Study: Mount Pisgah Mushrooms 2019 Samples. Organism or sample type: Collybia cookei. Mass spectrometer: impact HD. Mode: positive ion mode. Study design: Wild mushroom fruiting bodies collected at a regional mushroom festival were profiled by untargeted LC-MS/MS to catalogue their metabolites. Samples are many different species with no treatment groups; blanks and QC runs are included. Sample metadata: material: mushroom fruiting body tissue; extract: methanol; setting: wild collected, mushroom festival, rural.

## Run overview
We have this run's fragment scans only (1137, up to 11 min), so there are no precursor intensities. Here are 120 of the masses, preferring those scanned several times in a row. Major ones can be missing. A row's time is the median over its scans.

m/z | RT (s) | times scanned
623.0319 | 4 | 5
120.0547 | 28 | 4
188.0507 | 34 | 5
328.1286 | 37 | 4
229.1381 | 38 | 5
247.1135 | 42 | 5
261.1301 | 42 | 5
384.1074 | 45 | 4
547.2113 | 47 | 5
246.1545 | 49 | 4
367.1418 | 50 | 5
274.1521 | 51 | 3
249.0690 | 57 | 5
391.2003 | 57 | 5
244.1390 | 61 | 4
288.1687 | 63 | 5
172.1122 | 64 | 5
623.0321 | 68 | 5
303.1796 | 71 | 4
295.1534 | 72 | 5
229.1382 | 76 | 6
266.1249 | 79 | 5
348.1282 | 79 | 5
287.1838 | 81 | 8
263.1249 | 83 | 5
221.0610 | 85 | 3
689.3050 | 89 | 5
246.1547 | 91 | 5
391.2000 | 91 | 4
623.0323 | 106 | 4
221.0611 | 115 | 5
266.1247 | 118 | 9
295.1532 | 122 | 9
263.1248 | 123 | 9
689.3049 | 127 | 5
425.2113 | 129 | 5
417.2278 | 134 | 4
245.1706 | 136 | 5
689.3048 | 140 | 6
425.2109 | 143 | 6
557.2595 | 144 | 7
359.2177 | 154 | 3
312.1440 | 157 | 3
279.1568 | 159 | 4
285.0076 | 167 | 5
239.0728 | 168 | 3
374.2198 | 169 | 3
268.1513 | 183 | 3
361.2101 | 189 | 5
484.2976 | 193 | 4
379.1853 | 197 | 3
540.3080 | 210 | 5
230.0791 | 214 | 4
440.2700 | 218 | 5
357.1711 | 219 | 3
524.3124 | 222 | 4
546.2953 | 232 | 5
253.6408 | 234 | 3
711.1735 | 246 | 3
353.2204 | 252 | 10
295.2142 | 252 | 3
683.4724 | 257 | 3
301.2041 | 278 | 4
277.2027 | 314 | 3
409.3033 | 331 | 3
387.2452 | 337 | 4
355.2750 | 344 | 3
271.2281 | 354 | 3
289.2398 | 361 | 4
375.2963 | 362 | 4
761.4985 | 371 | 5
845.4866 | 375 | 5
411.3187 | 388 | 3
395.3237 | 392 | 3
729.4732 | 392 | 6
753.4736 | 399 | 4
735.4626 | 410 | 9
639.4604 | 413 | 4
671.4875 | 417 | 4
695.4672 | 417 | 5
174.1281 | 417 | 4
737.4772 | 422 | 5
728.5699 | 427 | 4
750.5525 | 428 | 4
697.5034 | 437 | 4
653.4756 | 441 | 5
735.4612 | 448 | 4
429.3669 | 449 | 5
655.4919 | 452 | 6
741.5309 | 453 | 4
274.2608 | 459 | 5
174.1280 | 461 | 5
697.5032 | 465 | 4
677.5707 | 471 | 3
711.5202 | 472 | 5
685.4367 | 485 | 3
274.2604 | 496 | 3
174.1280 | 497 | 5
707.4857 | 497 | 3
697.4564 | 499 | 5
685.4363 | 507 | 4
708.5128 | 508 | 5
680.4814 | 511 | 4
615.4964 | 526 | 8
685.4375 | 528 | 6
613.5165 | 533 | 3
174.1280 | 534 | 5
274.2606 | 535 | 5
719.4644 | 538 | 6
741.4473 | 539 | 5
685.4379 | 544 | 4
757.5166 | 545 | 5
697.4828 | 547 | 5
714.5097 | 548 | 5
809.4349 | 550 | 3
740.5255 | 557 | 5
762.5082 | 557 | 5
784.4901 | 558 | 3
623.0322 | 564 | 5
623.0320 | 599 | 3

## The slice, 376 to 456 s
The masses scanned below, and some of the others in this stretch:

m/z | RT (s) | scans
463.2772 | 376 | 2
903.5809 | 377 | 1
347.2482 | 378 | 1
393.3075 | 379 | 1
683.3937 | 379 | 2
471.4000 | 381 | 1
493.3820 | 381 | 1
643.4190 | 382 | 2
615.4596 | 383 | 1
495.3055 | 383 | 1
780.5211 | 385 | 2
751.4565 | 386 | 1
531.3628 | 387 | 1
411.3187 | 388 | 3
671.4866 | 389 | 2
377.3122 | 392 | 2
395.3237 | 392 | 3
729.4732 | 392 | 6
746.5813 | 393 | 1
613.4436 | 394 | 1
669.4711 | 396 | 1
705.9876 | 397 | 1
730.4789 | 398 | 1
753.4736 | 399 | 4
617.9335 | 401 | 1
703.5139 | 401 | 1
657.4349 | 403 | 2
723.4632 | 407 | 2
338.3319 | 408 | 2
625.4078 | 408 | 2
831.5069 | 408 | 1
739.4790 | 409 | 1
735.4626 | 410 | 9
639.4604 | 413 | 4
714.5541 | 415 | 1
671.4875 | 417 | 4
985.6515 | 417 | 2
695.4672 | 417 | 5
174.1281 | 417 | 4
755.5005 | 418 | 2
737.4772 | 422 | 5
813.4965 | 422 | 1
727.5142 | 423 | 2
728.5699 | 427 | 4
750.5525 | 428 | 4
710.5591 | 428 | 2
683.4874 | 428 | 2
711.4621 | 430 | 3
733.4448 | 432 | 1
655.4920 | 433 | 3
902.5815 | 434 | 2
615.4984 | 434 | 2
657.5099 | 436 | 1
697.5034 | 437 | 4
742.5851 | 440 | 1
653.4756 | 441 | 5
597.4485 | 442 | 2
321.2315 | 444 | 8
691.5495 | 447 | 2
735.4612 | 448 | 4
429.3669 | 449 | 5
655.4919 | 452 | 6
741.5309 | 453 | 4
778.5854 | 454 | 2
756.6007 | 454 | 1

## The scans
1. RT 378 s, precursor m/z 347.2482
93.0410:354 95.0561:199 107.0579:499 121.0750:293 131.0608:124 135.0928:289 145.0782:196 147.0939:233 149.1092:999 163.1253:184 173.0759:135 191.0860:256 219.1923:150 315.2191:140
By mass alone: 131.0608 C8H7N2+.

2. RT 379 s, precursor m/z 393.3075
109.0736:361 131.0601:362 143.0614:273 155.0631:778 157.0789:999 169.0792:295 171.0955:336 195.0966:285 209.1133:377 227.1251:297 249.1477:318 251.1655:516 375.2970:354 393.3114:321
Neutral losses: H2O to 375.2970. By mass alone: 131.0601 C8H7N2+.

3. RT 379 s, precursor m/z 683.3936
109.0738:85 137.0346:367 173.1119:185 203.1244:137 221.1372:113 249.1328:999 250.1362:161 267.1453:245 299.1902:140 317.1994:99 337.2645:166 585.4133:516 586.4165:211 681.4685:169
Neutral losses: H3PO4 to 585.4133.

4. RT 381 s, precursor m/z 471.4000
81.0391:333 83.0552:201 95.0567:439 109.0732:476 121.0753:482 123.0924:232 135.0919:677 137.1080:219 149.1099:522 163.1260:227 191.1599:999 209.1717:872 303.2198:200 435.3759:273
By mass alone: 137.1080 C8H13N2+, 135.0919 C8H11N2+, 123.0924 C7H11N2+, 121.0753 C7H9N2+.

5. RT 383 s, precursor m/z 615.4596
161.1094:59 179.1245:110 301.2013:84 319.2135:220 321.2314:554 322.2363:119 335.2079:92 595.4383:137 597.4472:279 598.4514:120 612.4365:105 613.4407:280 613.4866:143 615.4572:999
Neutral losses: H2O to 597.4472.

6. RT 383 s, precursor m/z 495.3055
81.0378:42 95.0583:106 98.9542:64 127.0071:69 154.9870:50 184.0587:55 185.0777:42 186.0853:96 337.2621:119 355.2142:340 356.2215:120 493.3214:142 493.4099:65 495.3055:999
No annotation.

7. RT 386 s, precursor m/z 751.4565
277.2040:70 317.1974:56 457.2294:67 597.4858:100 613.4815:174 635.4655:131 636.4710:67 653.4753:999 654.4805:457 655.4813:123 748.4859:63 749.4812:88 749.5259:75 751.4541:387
Neutral losses: H3PO4 to 653.4753. Ion formula probably C39H69NaO10P+. This ion alone may not settle the call.

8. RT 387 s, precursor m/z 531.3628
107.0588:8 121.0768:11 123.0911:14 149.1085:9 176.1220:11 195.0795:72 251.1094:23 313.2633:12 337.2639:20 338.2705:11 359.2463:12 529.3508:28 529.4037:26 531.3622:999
By mass alone: 123.0911 C7H11N2+.

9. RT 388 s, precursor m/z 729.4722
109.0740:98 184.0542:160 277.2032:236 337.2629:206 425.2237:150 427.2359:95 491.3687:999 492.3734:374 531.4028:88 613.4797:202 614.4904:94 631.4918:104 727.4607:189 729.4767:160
Neutral losses: H3PO4 to 631.4918. Ion formula probably C39H70O10P+. This ion alone may not settle the call.

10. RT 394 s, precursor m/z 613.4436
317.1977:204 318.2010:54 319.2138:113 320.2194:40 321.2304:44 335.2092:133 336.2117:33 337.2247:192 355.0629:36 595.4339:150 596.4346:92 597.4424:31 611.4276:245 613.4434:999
Neutral losses: H2O to 595.4339. Ion formula probably C38H61O6+. This scan alone may not settle the call.

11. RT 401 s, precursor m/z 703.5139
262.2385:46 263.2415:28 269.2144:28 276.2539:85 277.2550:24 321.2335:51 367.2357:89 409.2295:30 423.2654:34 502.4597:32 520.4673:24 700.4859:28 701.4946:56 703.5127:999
Not annotated.

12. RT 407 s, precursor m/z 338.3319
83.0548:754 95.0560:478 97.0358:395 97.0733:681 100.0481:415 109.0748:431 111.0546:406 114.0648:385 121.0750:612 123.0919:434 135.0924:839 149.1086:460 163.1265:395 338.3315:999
By mass alone: 123.0919 C7H11N2+, 111.0546 C5H7N2O+.

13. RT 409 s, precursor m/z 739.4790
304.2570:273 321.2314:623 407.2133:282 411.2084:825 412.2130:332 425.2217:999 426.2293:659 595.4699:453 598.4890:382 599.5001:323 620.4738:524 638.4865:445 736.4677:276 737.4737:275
Tentative formulas, best first: C36H71N2O11S+, score 0.09.

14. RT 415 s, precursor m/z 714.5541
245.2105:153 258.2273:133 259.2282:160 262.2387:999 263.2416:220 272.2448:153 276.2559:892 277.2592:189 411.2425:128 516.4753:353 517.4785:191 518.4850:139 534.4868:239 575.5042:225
Neutral losses: C6H12O6 to 534.4868. Fragments: 534.4868 C34H64NO3+, 262.2387 C14H32NO3+. Tentatively the lipid HexCer 34:2;O3 (C40H75NO9, [M+H]+).

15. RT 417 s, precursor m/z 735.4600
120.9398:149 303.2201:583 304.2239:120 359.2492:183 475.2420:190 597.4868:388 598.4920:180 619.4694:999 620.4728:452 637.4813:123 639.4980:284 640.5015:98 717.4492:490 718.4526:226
Neutral losses: H2O to 717.4492, H3PO4 to 637.4813. Ion formula probably C39H69NaO9P+. This scan alone may not settle the call.

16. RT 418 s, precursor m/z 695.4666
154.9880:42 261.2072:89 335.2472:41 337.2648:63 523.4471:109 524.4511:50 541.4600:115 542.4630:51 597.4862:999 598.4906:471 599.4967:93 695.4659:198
Neutral losses: H3PO4 to 597.4862. Fragment formulas: 597.4862 C39H65O4+, 541.4600 C36H61O3+, 261.2072 C14H29O4+. Ion formula probably C39H68O8P+.

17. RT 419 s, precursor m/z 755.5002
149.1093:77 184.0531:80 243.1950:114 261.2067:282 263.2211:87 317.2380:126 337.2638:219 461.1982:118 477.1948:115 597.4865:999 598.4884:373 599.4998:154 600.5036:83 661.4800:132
Unknown.

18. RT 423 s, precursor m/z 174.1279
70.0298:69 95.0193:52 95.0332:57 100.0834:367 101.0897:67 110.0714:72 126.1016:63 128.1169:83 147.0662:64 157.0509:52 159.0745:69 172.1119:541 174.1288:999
Composition C12H16N+; not identified further.

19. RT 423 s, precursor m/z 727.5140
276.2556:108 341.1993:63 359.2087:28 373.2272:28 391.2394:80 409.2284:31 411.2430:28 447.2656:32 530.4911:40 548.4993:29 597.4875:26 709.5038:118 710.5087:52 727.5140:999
Neutral losses: H2O to 709.5038.

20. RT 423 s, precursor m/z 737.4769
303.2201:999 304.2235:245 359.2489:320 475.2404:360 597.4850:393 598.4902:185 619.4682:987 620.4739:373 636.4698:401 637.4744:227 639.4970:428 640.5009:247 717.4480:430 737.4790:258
Neutral losses: H3PO4 to 639.4970.

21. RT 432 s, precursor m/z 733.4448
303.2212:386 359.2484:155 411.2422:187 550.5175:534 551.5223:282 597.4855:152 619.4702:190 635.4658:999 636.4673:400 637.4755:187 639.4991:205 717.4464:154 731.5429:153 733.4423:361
Neutral losses: H3PO4 to 635.4658. Peaks explained: 635.4658 C39H64NaO5+, 597.4855 C37H66NaO4+. Tentatively the lipid PA 36:5;O (C39H67O9P, [M+Na]+).

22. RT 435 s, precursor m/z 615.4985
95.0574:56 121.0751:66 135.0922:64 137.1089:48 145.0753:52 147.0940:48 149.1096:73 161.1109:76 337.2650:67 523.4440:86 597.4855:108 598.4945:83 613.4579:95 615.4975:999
Neutral losses: H2O to 597.4855. By mass alone: 145.0753 C9H9N2+.

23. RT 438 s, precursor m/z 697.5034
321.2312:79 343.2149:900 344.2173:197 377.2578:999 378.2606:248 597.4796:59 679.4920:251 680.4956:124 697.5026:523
Neutral losses: H2O to 679.4920.

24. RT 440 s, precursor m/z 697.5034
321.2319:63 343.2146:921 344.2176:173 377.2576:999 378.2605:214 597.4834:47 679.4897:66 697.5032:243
Unknown.

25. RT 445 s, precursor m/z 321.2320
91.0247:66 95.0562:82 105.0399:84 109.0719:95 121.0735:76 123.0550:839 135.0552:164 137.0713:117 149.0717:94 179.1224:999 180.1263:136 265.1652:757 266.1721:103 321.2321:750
Not annotated.

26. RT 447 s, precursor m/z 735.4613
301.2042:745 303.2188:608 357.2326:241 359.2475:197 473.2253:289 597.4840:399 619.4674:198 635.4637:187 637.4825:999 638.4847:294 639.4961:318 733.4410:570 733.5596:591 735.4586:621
Neutral losses: H3PO4 to 637.4825.

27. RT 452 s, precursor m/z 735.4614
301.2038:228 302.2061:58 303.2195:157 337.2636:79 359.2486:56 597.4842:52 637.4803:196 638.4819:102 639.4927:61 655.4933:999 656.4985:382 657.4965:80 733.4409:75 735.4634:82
Neutral losses: HPO3 to 655.4933, H3PO4 to 637.4803.

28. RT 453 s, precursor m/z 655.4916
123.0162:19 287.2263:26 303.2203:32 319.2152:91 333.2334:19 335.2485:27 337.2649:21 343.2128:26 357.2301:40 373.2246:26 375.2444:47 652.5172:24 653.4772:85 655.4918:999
Not annotated.

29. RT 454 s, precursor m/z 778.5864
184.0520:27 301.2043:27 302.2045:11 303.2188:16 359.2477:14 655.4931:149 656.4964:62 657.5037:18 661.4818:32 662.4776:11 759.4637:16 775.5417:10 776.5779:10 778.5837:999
Tentatively the lipid HexCer 37:2;O3 (C43H81NO9, [M+Na]+). This ion alone may not settle the call.

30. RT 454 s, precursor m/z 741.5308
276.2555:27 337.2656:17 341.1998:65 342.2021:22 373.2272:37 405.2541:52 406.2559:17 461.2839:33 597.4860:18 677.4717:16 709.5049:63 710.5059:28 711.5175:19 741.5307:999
Neutral losses: CH2O to 711.5175, CH4O to 709.5049.

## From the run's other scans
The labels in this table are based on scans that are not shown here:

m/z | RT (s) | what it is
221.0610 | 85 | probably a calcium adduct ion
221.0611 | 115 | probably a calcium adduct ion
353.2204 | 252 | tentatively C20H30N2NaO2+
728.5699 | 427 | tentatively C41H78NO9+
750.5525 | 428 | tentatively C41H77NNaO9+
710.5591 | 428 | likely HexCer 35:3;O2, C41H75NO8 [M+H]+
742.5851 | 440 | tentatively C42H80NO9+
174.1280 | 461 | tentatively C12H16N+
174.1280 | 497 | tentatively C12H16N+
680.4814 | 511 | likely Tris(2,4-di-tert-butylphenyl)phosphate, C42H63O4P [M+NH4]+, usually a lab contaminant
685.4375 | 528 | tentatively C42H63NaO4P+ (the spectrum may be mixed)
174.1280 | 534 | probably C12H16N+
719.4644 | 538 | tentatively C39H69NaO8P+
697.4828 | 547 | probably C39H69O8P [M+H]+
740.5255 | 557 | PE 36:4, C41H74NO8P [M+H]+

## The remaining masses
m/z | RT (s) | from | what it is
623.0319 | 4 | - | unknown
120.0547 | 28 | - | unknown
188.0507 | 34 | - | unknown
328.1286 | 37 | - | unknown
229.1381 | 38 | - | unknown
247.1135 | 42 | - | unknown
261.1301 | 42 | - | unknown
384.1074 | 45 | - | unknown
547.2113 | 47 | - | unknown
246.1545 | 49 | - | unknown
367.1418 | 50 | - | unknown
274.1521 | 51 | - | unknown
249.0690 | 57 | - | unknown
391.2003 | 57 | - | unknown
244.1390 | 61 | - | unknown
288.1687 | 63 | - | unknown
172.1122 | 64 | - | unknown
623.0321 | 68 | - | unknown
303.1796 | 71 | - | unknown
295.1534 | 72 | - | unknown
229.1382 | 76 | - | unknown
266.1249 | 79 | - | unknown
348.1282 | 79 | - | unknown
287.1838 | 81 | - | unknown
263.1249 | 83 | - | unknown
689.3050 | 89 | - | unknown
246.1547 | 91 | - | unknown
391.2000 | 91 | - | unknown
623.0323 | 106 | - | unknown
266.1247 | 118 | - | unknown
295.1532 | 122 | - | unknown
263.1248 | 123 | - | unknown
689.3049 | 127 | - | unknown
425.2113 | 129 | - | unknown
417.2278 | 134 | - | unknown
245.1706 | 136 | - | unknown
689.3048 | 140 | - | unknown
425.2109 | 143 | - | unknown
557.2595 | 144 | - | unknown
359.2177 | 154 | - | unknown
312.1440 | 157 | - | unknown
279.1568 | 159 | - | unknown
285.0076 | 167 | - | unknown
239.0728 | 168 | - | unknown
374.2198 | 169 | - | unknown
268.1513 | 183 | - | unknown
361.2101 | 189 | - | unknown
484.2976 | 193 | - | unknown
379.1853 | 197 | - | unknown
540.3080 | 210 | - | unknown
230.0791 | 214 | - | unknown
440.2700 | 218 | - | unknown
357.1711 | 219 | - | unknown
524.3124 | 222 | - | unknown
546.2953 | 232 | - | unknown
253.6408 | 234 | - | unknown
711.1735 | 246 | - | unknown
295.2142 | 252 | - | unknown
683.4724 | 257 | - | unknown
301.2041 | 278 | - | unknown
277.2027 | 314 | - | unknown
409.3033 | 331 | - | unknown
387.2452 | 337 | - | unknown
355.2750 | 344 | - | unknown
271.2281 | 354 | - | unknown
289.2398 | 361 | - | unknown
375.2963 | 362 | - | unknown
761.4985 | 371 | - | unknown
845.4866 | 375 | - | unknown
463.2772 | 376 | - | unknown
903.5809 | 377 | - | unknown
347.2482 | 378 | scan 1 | unknown
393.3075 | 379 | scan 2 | unknown
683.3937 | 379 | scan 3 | unknown
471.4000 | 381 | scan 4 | unknown
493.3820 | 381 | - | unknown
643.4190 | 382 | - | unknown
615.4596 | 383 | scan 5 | unknown
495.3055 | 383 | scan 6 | unknown
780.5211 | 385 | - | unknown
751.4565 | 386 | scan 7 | tentatively C39H69NaO10P+
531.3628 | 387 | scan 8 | unknown
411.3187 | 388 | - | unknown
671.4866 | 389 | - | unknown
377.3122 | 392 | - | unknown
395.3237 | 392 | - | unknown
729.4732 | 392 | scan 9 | tentatively C39H70O10P+
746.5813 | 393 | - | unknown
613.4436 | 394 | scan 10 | tentatively C38H61O6+
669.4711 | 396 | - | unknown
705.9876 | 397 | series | likely a PEG-type polymer or detergent, in a series 44.026 Da apart in neutral mass
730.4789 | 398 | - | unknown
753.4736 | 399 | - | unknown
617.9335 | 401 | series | likely a PEG-type polymer or detergent, in a series 44.026 Da apart in neutral mass
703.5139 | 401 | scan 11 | unknown
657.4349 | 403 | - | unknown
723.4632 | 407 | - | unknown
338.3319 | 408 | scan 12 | unknown
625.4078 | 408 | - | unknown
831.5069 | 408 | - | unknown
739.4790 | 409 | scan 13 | unknown
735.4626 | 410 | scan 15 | tentatively C39H69NaO9P+
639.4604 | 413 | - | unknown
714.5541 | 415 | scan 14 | tentatively HexCer 34:2;O3, C40H75NO9 [M+H]+
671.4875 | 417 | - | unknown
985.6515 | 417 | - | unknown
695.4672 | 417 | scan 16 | tentatively C39H68O8P+
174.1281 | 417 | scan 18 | probably C12H16N+
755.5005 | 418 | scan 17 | unknown
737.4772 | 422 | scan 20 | unknown
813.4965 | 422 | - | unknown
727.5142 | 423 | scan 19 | unknown
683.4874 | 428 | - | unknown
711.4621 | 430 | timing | probably [M+H]+ of the molecule that gives 733.4448 (tentatively PA 36:5;O)
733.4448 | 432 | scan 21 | tentatively PA 36:5;O, C39H67O9P [M+Na]+
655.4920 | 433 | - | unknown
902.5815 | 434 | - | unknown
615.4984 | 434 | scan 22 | unknown
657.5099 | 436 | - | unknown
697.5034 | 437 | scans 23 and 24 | unknown
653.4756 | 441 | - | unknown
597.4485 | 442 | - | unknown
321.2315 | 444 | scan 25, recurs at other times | unknown (perhaps background, or a peak's tail)
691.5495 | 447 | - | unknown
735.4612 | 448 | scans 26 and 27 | unknown
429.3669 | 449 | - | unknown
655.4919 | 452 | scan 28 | unknown
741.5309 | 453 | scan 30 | unknown
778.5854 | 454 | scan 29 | tentatively HexCer 37:2;O3, C43H81NO9 [M+Na]+
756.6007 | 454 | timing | probably [M+H]+ of the molecule that gives 778.5854 (tentatively HexCer 37:2;O3)
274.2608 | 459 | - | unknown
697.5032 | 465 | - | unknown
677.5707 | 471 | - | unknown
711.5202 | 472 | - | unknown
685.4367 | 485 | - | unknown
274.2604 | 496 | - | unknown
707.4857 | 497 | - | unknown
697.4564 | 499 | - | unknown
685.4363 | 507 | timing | probably [M+Na]+ of the molecule that gives 680.4814 (likely Tris(2,4-di-tert-butylphenyl)phosphate), usually a lab contaminant
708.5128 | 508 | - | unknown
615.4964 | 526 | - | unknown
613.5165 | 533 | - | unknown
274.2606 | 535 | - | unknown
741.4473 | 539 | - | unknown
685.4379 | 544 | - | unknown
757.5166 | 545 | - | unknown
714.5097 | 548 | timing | probably [M+NH4]+ of the molecule that gives 697.4828 (C39H69O8P)
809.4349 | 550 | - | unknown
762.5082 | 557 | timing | probably [M+Na]+ of the molecule that gives 740.5255 (PE 36:4)
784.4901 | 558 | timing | probably [M+2Na-H]+ of the molecule that gives 740.5255 (PE 36:4)
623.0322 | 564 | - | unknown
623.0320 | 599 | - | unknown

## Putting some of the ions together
- At 432 s, 2 masses probably come from one molecule, tentatively PA 36:5;O (C39H67O9P): 733.4448 [M+Na]+ and 711.4621 [M+H]+.
- At 454 s, 2 masses probably come from one molecule, tentatively HexCer 37:2;O3 (C43H81NO9): 778.5854 [M+Na]+ and 756.6007 [M+H]+.
- At 511 s, 2 masses probably come from one molecule, likely Tris(2,4-di-tert-butylphenyl)phosphate (C42H63O4P), usually a lab contaminant: 680.4814 [M+NH4]+ and 685.4363 [M+Na]+.
- At 547 s, 2 masses probably come from one molecule, C39H69O8P: 697.4828 [M+H]+ and 714.5097 [M+NH4]+.
- At 557 s, 3 masses probably come from one molecule, PE 36:4 (C41H74NO8P): 740.5255 [M+H]+, 762.5082 [M+Na]+ and 784.4901 [M+2Na-H]+.